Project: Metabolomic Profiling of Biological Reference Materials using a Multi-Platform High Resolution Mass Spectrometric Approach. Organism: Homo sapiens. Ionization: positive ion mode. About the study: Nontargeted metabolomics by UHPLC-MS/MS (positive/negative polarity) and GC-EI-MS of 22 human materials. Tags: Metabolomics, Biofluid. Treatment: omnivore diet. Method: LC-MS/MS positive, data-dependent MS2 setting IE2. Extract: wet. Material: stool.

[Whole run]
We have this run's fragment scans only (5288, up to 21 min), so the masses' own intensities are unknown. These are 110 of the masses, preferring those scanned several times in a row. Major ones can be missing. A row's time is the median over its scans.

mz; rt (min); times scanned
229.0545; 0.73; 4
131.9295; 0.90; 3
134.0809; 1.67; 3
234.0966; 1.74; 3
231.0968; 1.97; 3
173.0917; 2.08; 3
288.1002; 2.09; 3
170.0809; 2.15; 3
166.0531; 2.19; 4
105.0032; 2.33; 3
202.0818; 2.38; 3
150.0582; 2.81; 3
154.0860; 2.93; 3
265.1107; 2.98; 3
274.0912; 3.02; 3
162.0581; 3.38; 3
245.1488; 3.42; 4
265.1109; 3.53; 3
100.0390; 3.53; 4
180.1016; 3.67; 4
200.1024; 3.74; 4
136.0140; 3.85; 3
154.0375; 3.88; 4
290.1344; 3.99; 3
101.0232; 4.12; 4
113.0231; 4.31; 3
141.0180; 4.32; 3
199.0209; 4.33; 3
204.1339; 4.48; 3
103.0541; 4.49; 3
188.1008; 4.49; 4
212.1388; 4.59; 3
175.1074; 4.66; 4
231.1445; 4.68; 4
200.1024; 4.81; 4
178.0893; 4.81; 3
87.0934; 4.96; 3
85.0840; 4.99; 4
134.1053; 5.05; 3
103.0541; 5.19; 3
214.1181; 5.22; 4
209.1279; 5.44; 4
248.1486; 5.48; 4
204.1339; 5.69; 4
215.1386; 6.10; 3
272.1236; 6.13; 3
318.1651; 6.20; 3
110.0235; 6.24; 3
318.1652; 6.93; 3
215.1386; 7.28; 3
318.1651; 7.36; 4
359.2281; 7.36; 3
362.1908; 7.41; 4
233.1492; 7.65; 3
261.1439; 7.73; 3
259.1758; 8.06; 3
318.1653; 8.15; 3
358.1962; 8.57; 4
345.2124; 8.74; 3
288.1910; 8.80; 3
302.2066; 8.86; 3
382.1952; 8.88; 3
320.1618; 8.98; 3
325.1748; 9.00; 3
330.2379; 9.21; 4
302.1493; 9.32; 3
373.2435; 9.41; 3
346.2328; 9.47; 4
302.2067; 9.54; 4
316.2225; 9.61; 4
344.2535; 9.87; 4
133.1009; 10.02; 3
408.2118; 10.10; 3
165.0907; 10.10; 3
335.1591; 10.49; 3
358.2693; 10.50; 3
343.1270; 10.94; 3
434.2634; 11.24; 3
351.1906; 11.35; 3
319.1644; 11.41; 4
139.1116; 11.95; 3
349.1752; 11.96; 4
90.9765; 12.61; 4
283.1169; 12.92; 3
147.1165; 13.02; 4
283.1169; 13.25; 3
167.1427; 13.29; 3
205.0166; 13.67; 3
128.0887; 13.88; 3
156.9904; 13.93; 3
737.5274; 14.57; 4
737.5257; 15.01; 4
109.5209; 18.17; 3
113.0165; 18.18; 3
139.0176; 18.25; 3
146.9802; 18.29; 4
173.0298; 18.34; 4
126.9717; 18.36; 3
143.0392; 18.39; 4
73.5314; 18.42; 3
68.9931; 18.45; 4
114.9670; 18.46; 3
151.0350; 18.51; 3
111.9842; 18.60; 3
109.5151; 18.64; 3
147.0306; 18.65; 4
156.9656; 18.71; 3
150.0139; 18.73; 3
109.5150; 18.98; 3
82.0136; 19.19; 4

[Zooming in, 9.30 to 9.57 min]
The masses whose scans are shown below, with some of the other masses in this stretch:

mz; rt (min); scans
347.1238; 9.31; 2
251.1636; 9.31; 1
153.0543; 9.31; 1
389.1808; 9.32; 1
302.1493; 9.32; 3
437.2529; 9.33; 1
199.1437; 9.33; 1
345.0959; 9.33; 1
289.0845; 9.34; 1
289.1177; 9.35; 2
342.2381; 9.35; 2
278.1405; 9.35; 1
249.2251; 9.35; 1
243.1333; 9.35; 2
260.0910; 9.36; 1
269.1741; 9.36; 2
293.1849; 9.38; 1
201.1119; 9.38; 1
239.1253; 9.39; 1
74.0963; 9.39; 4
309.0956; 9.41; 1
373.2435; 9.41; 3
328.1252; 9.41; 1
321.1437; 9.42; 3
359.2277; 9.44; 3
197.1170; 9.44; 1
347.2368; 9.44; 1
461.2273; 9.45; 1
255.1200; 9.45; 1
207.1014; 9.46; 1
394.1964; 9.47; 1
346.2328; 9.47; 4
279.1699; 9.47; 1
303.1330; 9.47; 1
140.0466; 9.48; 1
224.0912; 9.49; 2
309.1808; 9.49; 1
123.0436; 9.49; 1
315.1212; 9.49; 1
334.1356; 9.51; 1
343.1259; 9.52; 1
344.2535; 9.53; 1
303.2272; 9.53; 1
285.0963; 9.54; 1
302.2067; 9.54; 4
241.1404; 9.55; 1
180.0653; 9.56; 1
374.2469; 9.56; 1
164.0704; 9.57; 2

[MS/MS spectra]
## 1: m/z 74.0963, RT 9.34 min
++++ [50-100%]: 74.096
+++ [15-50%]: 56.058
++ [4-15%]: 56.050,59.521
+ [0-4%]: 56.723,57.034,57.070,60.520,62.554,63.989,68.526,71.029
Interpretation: Best ion formula, uncertain: C4H12N+.

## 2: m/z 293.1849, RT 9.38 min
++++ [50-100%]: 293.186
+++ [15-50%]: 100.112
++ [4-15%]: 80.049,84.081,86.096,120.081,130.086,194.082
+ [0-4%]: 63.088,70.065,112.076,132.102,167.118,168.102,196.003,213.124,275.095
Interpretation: Best ion formula, uncertain: C16H25N2O3+. (p = 0.54).
Assigned peaks:
m/z 293.186 C16H25N2O3+ (precursor)
m/z 168.102 C9H14NO2+
m/z 167.118 C9H15N2O+
m/z 132.102 C6H14NO2+
m/z 130.086 C6H12NO2+
m/z 120.081 C8H10N+
m/z 112.076 C6H10NO+
m/z 100.112 C6H14N+
m/z 86.096 C5H12N+
m/z 84.081 C5H10N+
m/z 80.049 C5H6N+
m/z 70.065 C4H8N+

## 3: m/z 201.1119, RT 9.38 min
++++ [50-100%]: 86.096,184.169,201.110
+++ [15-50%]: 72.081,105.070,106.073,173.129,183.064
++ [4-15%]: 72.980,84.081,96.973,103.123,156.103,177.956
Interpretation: Fragments with one fitting formula: 84.081 C5H10N+, 72.081 C4H10N+.

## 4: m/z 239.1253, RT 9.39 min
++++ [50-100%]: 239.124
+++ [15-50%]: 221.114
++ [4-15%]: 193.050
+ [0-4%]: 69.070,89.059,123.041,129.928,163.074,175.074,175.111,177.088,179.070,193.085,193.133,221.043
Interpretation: Best ion formula, uncertain: C11H20NaO4+. This scan alone may not settle the call. (p = 0.86).
Assigned peaks:
m/z 239.124 C11H20NaO4+ (precursor)
m/z 221.114 C11H18NaO3+ loss of H2O
m/z 177.088 C9H14NaO2+ loss of C2H6O2
m/z 123.041 C5H8NaO2+
m/z 89.059 C4H9O2+
m/z 69.070 C5H9+

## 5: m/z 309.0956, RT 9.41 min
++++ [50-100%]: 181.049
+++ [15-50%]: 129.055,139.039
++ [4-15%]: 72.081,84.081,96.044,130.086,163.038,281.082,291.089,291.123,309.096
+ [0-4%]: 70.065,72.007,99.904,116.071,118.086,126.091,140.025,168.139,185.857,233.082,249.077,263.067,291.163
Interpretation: Best ion formula, uncertain: C15H17O7+. (p = 0.81).
Assigned peaks:
m/z 309.096 C15H17O7+ (precursor)
m/z 181.049 C9H9O4+
m/z 163.038 C9H7O3+
m/z 139.039 C7H7O3+
m/z 129.055 C6H9O3+

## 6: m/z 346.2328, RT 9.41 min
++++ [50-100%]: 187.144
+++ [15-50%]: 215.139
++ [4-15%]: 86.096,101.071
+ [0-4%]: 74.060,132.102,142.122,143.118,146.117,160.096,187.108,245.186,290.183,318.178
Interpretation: Tentatively Thr-Ile-Leu, CCC(C)C(NC(=O)C(N)C(C)O)C(=O)NC(CC(C)C)C(=O)O or a related isomer (C16H31N3O5, [M+H]+). (p = 0.51). Likely class: Polypeptides.
Assigned peaks:
m/z 215.139 C10H19N2O3+
m/z 187.144 C9H19N2O2+
m/z 101.071 C4H9N2O+
m/z 86.096 C5H12N+
Possible structures for C16H31N3O5 [M+H]+ (probability):
Thr-Ile-Leu, CCC(C)C(NC(=O)C(N)C(C)O)C(=O)NC(CC(C)C)C(=O)O 0.09
Thr-Ile-Ile, CCC(C)C(NC(=O)C(NC(=O)C(N)C(C)O)C(C)CC)C(=O)O 0.05
Thr-Leu-Leu, CC(C)CC(NC(=O)C(CC(C)C)NC(=O)C(N)C(C)O)C(=O)O 0.05
Thr-Leu-Ile, CCC(C)C(NC(=O)C(CC(C)C)NC(=O)C(N)C(C)O)C(=O)O 0.04
none of these 0.77

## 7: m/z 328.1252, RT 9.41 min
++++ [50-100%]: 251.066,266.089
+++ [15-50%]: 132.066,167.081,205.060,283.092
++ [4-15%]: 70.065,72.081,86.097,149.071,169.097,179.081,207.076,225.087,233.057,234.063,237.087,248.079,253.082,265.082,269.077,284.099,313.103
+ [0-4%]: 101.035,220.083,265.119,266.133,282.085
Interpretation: Candidate ion formulas, none certain: C12H18N5O6+, score 0.16. Fragments with one fitting formula: 169.097 C8H13N2O2+, 167.081 C8H11N2O2+, 132.066 C5H10NO3+, 86.097 C5H12N+, 72.081 C4H10N+, 70.065 C4H8N+.

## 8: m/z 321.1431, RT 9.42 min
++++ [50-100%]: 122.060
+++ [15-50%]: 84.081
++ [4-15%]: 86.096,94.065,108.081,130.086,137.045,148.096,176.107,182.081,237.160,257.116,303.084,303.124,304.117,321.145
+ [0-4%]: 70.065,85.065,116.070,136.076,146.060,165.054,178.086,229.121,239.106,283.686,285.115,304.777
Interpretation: Best ion formula, uncertain: C16H21N2O5+. (p = 0.58).
Assigned peaks:
m/z 321.145 C16H21N2O5+ (precursor)
m/z 304.117 C16H18NO5+ loss of NH3
m/z 237.160 C13H21N2O2+ loss of C3O3
m/z 182.081 C9H12NO3+
m/z 176.107 C11H14NO+
m/z 148.096 C6H14NO3+
m/z 130.086 C6H12NO2+
m/z 122.060 C7H8NO+
m/z 108.081 C7H10N+
m/z 94.065 C6H8N+
m/z 86.096 C5H12N+
m/z 84.081 C5H10N+

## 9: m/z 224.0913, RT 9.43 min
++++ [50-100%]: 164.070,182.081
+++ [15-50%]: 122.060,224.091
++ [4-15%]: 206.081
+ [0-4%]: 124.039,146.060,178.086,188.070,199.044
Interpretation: Ion C11H14NO4+, likely [M+H]+ of C11H13NO4; structure open. (p = 0.98). Likely class: Phenylpropanoic acids.
Assigned peaks:
m/z 224.091 C11H14NO4+ (precursor)
m/z 206.081 C11H12NO3+ loss of H2O
m/z 182.081 C9H12NO3+ loss of C2H2O
m/z 164.070 C9H10NO2+ loss of C2H4O2
m/z 122.060 C7H8NO+
Possible structures for C11H13NO4 [M+H]+ (probability):
3-(3-acetamido-4-hydroxyphenyl)propanoic acid, CC(=O)Nc1cc(CCC(=O)O)ccc1O 0.26
none of these 0.74

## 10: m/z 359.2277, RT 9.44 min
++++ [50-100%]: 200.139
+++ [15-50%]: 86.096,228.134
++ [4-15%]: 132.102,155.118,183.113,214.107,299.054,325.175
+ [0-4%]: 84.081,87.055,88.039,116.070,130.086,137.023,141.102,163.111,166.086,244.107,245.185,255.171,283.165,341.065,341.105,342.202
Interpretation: Tentatively Asn-Leu-Ile, CCC(C)C(NC(=O)C(CC(C)C)NC(=O)C(N)CC(N)=O)C(=O)O or a related isomer (C16H30N4O5, [M+H]+). (p = 0.52). Likely class: Polypeptides.
Assigned peaks:
m/z 228.134 C10H18N3O3+
m/z 214.107 C10H16NO4+
m/z 200.139 C9H18N3O2+
m/z 183.113 C9H15N2O2+
m/z 155.118 C8H15N2O+
m/z 132.102 C6H14NO2+
m/z 86.096 C5H12N+

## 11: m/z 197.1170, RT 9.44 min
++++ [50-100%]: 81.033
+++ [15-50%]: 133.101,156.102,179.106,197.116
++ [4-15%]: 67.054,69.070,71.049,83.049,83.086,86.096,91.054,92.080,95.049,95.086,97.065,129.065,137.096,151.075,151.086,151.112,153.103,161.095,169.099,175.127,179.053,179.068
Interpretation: Composition C11H17O3+; not identified further. (p = 1.00).
Assigned peaks:
m/z 197.116 C11H17O3+ (precursor)
m/z 179.106 C11H15O2+ loss of H2O
m/z 161.095 C11H13O+ loss of 2 H2O
m/z 151.112 C10H15O+ loss of CH2O2
m/z 151.075 C9H11O2+ loss of C2H6O
m/z 137.096 C9H13O+ loss of C2H4O2
m/z 133.101 C10H13+ loss of CH2O2 + H2O
m/z 97.065 C6H9O+
m/z 95.086 C7H11+
m/z 95.049 C6H7O+
m/z 91.054 C7H7+
m/z 83.086 C6H11+
m/z 83.049 C5H7O+
m/z 81.033 C5H5O+
m/z 71.049 C4H7O+
m/z 69.070 C5H9+
m/z 67.054 C5H7+

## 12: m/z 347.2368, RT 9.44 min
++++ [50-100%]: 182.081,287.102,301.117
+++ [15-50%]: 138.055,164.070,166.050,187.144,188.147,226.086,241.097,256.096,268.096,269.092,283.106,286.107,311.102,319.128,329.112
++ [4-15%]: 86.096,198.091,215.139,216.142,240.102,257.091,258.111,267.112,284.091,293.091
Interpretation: Best ion formula, uncertain: C16H32N3O5+. The selected precursor is its M+1 isotope peak.

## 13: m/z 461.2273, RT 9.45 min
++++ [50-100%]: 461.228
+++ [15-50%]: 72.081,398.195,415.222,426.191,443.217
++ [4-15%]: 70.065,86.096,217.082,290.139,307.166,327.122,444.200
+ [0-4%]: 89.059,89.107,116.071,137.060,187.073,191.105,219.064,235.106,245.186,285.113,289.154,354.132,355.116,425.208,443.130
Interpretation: Ion C24H33N2O7+, likely [M+H]+ of C24H32N2O7; structure open. (p = 0.88).
Assigned peaks:
m/z 461.228 C24H33N2O7+ (precursor)
m/z 444.200 C24H30NO7+ loss of NH3
m/z 443.217 C24H31N2O6+ loss of H2O
m/z 426.191 C24H28NO6+ loss of H2O + NH3
m/z 415.222 C23H31N2O5+ loss of CH2O2
m/z 398.195 C23H28NO5+ loss of CH5NO2
m/z 327.122 C19H19O5+
m/z 307.166 C16H23N2O4+
m/z 290.139 C16H20NO4+
m/z 245.186 C12H25N2O3+
m/z 217.082 C8H13N2O5+
m/z 191.105 C12H15O2+
m/z 137.060 C8H9O2+
m/z 86.096 C5H12N+
m/z 72.081 C4H10N+
m/z 70.065 C4H8N+

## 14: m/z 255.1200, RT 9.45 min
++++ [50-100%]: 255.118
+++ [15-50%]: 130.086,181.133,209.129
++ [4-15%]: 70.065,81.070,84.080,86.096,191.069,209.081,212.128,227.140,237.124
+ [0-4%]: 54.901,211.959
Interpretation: Fragments with one fitting formula: 130.086 C6H12NO2+, 86.096 C5H12N+, 84.080 C5H10N+, 81.070 C6H9+, 70.065 C4H8N+.

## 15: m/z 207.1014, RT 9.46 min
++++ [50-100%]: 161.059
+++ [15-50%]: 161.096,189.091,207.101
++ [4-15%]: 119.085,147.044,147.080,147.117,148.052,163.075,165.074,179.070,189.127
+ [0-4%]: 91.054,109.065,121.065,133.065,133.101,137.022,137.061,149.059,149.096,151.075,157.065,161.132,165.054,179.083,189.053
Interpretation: Ion C12H15O3+, likely [M+H]+ of C12H14O3; structure open. (p = 0.92).
Assigned peaks:
m/z 207.101 C12H15O3+ (precursor)
m/z 189.091 C12H13O2+ loss of H2O
m/z 179.070 C10H11O3+ loss of C2H4
m/z 163.075 C10H11O2+ loss of C2H4O
m/z 161.096 C11H13O+ loss of CH2O2
m/z 161.059 C10H9O2+ loss of C2H6O
m/z 147.080 C10H11O+ loss of C2H4O2
m/z 147.044 C9H7O2+ loss of C3H8O
m/z 119.085 C9H11+ loss of C3H4O3
Possible structures for C12H14O3 [M+H]+ (probability):
COc1cc(CCCO)cc2ccoc12 0.43
none of these 0.57

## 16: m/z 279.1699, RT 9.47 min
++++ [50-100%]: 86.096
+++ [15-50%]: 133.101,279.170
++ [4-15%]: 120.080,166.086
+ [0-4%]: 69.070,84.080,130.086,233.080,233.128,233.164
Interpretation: Ion C15H23N2O3+, likely [M+H]+ of C15H22N2O3; structure open. (p = 0.98). Likely class: Carboxylic acids and derivatives.
Assigned peaks:
m/z 279.170 C15H23N2O3+ (precursor)
m/z 166.086 C9H12NO2+
m/z 133.101 C10H13+
m/z 120.080 C8H10N+
m/z 86.096 C5H12N+
Possible structures for C15H22N2O3 [M+H]+ (probability):
H-Leu-Phe-OH, CC(C)CC(N)C(=O)NC(Cc1ccccc1)C(=O)O 0.18
H-Ile-Phe, CCC(C)C(N)C(=O)NC(Cc1ccccc1)C(=O)O 0.13
none of these 0.69

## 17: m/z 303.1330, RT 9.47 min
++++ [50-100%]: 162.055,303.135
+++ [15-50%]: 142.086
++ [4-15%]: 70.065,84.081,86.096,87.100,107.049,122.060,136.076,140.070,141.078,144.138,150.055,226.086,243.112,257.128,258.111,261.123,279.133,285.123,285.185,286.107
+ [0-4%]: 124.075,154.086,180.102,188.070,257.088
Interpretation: Composition C16H19N2O4+; not identified further. (p = 0.99).
Assigned peaks:
m/z 303.135 C16H19N2O4+ (precursor)
m/z 286.107 C16H16NO4+ loss of NH3
m/z 285.123 C16H17N2O3+ loss of H2O
m/z 261.123 C14H17N2O3+ loss of C2H2O
m/z 258.111 C15H16NO3+ loss of CH3NO
m/z 257.128 C15H17N2O2+ loss of CH2O2
m/z 243.112 C14H15N2O2+ loss of C2H4O2
m/z 226.086 C14H12NO2+ loss of C2H7NO2
m/z 162.055 C9H8NO2+
m/z 150.055 C8H8NO2+
m/z 142.086 C7H12NO2+
m/z 140.070 C7H10NO2+
m/z 136.076 C8H10NO+
m/z 122.060 C7H8NO+
m/z 107.049 C7H7O+
m/z 86.096 C5H12N+
m/z 84.081 C5H10N+
m/z 70.065 C4H8N+

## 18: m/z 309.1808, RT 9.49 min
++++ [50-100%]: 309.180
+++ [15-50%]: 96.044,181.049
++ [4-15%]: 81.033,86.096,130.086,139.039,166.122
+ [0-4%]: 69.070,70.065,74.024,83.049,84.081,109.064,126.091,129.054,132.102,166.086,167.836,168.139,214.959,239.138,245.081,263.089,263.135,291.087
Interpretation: Best ion formula, uncertain: C16H25N2O4+. This scan alone may not settle the call. (p = 0.54).
Assigned peaks:
m/z 309.180 C16H25N2O4+ (precursor)
m/z 181.049 C9H9O4+
m/z 168.139 C10H18NO+
m/z 166.122 C10H16NO+
m/z 166.086 C9H12NO2+
m/z 139.039 C7H7O3+
m/z 132.102 C6H14NO2+
m/z 130.086 C6H12NO2+
m/z 129.054 C6H9O3+
m/z 126.091 C7H12NO+
m/z 109.064 C7H9O+
m/z 96.044 C5H6NO+
m/z 86.096 C5H12N+
m/z 84.081 C5H10N+
m/z 83.049 C5H7O+
m/z 81.033 C5H5O+
m/z 74.024 C2H4NO2+
m/z 70.065 C4H8N+
m/z 69.070 C5H9+

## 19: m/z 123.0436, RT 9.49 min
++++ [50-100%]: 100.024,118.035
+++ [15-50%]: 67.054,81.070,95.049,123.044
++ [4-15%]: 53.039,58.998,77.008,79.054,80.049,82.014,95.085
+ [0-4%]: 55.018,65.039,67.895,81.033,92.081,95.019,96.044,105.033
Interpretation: Composition C7H7O2+; not identified further. May be an in-source fragment.

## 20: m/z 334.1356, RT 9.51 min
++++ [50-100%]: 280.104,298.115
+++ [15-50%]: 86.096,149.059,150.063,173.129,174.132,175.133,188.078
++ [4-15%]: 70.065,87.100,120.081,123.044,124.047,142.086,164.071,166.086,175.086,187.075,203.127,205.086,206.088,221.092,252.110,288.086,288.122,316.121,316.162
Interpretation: Losses from the precursor: 2 H2O to 298.115, 3 H2O to 280.104, C6H10O4 to 188.078. Fragments with one fitting formula: 142.086 C7H12NO2+, 123.044 C7H7O2+, 120.081 C8H10N+, 86.096 C5H12N+, 70.065 C4H8N+.

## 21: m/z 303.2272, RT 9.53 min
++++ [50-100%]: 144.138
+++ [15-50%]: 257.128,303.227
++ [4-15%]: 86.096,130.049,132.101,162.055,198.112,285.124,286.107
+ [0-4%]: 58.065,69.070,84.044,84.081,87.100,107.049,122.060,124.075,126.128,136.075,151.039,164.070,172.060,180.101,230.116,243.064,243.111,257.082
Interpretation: Ion C15H31N2O4+, likely [M+H]+ of C15H30N2O4; structure open. (p = 0.85). Likely class: Carboxylic acids and derivatives.
Assigned peaks:
m/z 303.227 C15H31N2O4+ (precursor)
m/z 144.138 C8H18NO+
m/z 132.101 C6H14NO2+
m/z 130.049 C5H8NO3+
m/z 86.096 C5H12N+

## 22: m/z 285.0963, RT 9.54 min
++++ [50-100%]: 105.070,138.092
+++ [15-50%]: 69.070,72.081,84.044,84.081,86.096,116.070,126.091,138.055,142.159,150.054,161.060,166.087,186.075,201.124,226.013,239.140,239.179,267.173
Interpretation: Fragments with one fitting formula: 138.092 C8H12NO+, 138.055 C7H8NO2+, 126.091 C7H12NO+, 116.070 C5H10NO2+, 105.070 C8H9+, 84.081 C5H10N+, 84.044 C4H6NO+, 72.081 C4H10N+, 69.070 C5H9+.

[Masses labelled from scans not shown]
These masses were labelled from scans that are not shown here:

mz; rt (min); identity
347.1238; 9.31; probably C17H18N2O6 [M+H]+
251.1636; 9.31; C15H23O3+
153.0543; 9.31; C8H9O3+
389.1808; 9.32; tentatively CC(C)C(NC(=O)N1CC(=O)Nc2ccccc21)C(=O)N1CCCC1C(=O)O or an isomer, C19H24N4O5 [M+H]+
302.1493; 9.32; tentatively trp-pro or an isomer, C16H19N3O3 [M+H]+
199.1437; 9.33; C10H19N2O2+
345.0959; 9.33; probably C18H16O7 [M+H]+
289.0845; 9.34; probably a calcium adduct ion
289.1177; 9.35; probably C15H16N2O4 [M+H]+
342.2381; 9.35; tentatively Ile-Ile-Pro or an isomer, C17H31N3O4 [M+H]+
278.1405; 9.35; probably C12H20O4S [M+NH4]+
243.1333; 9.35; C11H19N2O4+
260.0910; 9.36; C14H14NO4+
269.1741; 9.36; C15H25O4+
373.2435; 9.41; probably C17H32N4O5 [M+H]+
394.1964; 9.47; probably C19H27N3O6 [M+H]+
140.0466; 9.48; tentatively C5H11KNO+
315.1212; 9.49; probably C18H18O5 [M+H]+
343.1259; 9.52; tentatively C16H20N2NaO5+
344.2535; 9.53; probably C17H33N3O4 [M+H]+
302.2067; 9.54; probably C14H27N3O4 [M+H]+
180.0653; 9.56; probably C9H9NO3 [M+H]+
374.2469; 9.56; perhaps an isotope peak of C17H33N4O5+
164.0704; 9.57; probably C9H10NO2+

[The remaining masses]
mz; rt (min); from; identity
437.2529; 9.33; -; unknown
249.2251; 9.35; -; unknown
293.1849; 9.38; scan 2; tentatively C16H25N2O3+
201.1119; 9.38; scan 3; unknown
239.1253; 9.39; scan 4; tentatively C11H20NaO4+
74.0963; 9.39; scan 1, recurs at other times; tentatively C4H12N+ (perhaps background, or a peak's tail)
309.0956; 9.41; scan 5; tentatively C15H17O7+
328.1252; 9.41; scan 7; unknown
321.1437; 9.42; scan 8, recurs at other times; tentatively C16H21N2O5+ (perhaps background, or a peak's tail)
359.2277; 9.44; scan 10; tentatively Asn-Leu-Ile or an isomer, C16H30N4O5 [M+H]+
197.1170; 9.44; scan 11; C11H17O3+
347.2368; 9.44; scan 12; perhaps an isotope peak of C16H32N3O5+
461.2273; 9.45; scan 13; probably C24H32N2O7 [M+H]+
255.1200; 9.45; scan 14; unknown
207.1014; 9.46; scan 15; probably C12H14O3 [M+H]+
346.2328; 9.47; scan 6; tentatively Thr-Ile-Leu or an isomer, C16H31N3O5 [M+H]+
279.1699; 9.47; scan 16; probably C15H22N2O3 [M+H]+
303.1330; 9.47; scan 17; C16H19N2O4+
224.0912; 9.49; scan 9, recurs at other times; probably C11H13NO4 [M+H]+ (perhaps background, or a peak's tail)
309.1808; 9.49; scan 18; tentatively C16H25N2O4+
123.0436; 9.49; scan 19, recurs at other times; probably C7H7O2+ (perhaps background, or a peak's tail)
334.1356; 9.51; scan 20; unknown
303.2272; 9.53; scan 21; probably C15H30N2O4 [M+H]+
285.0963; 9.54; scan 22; unknown
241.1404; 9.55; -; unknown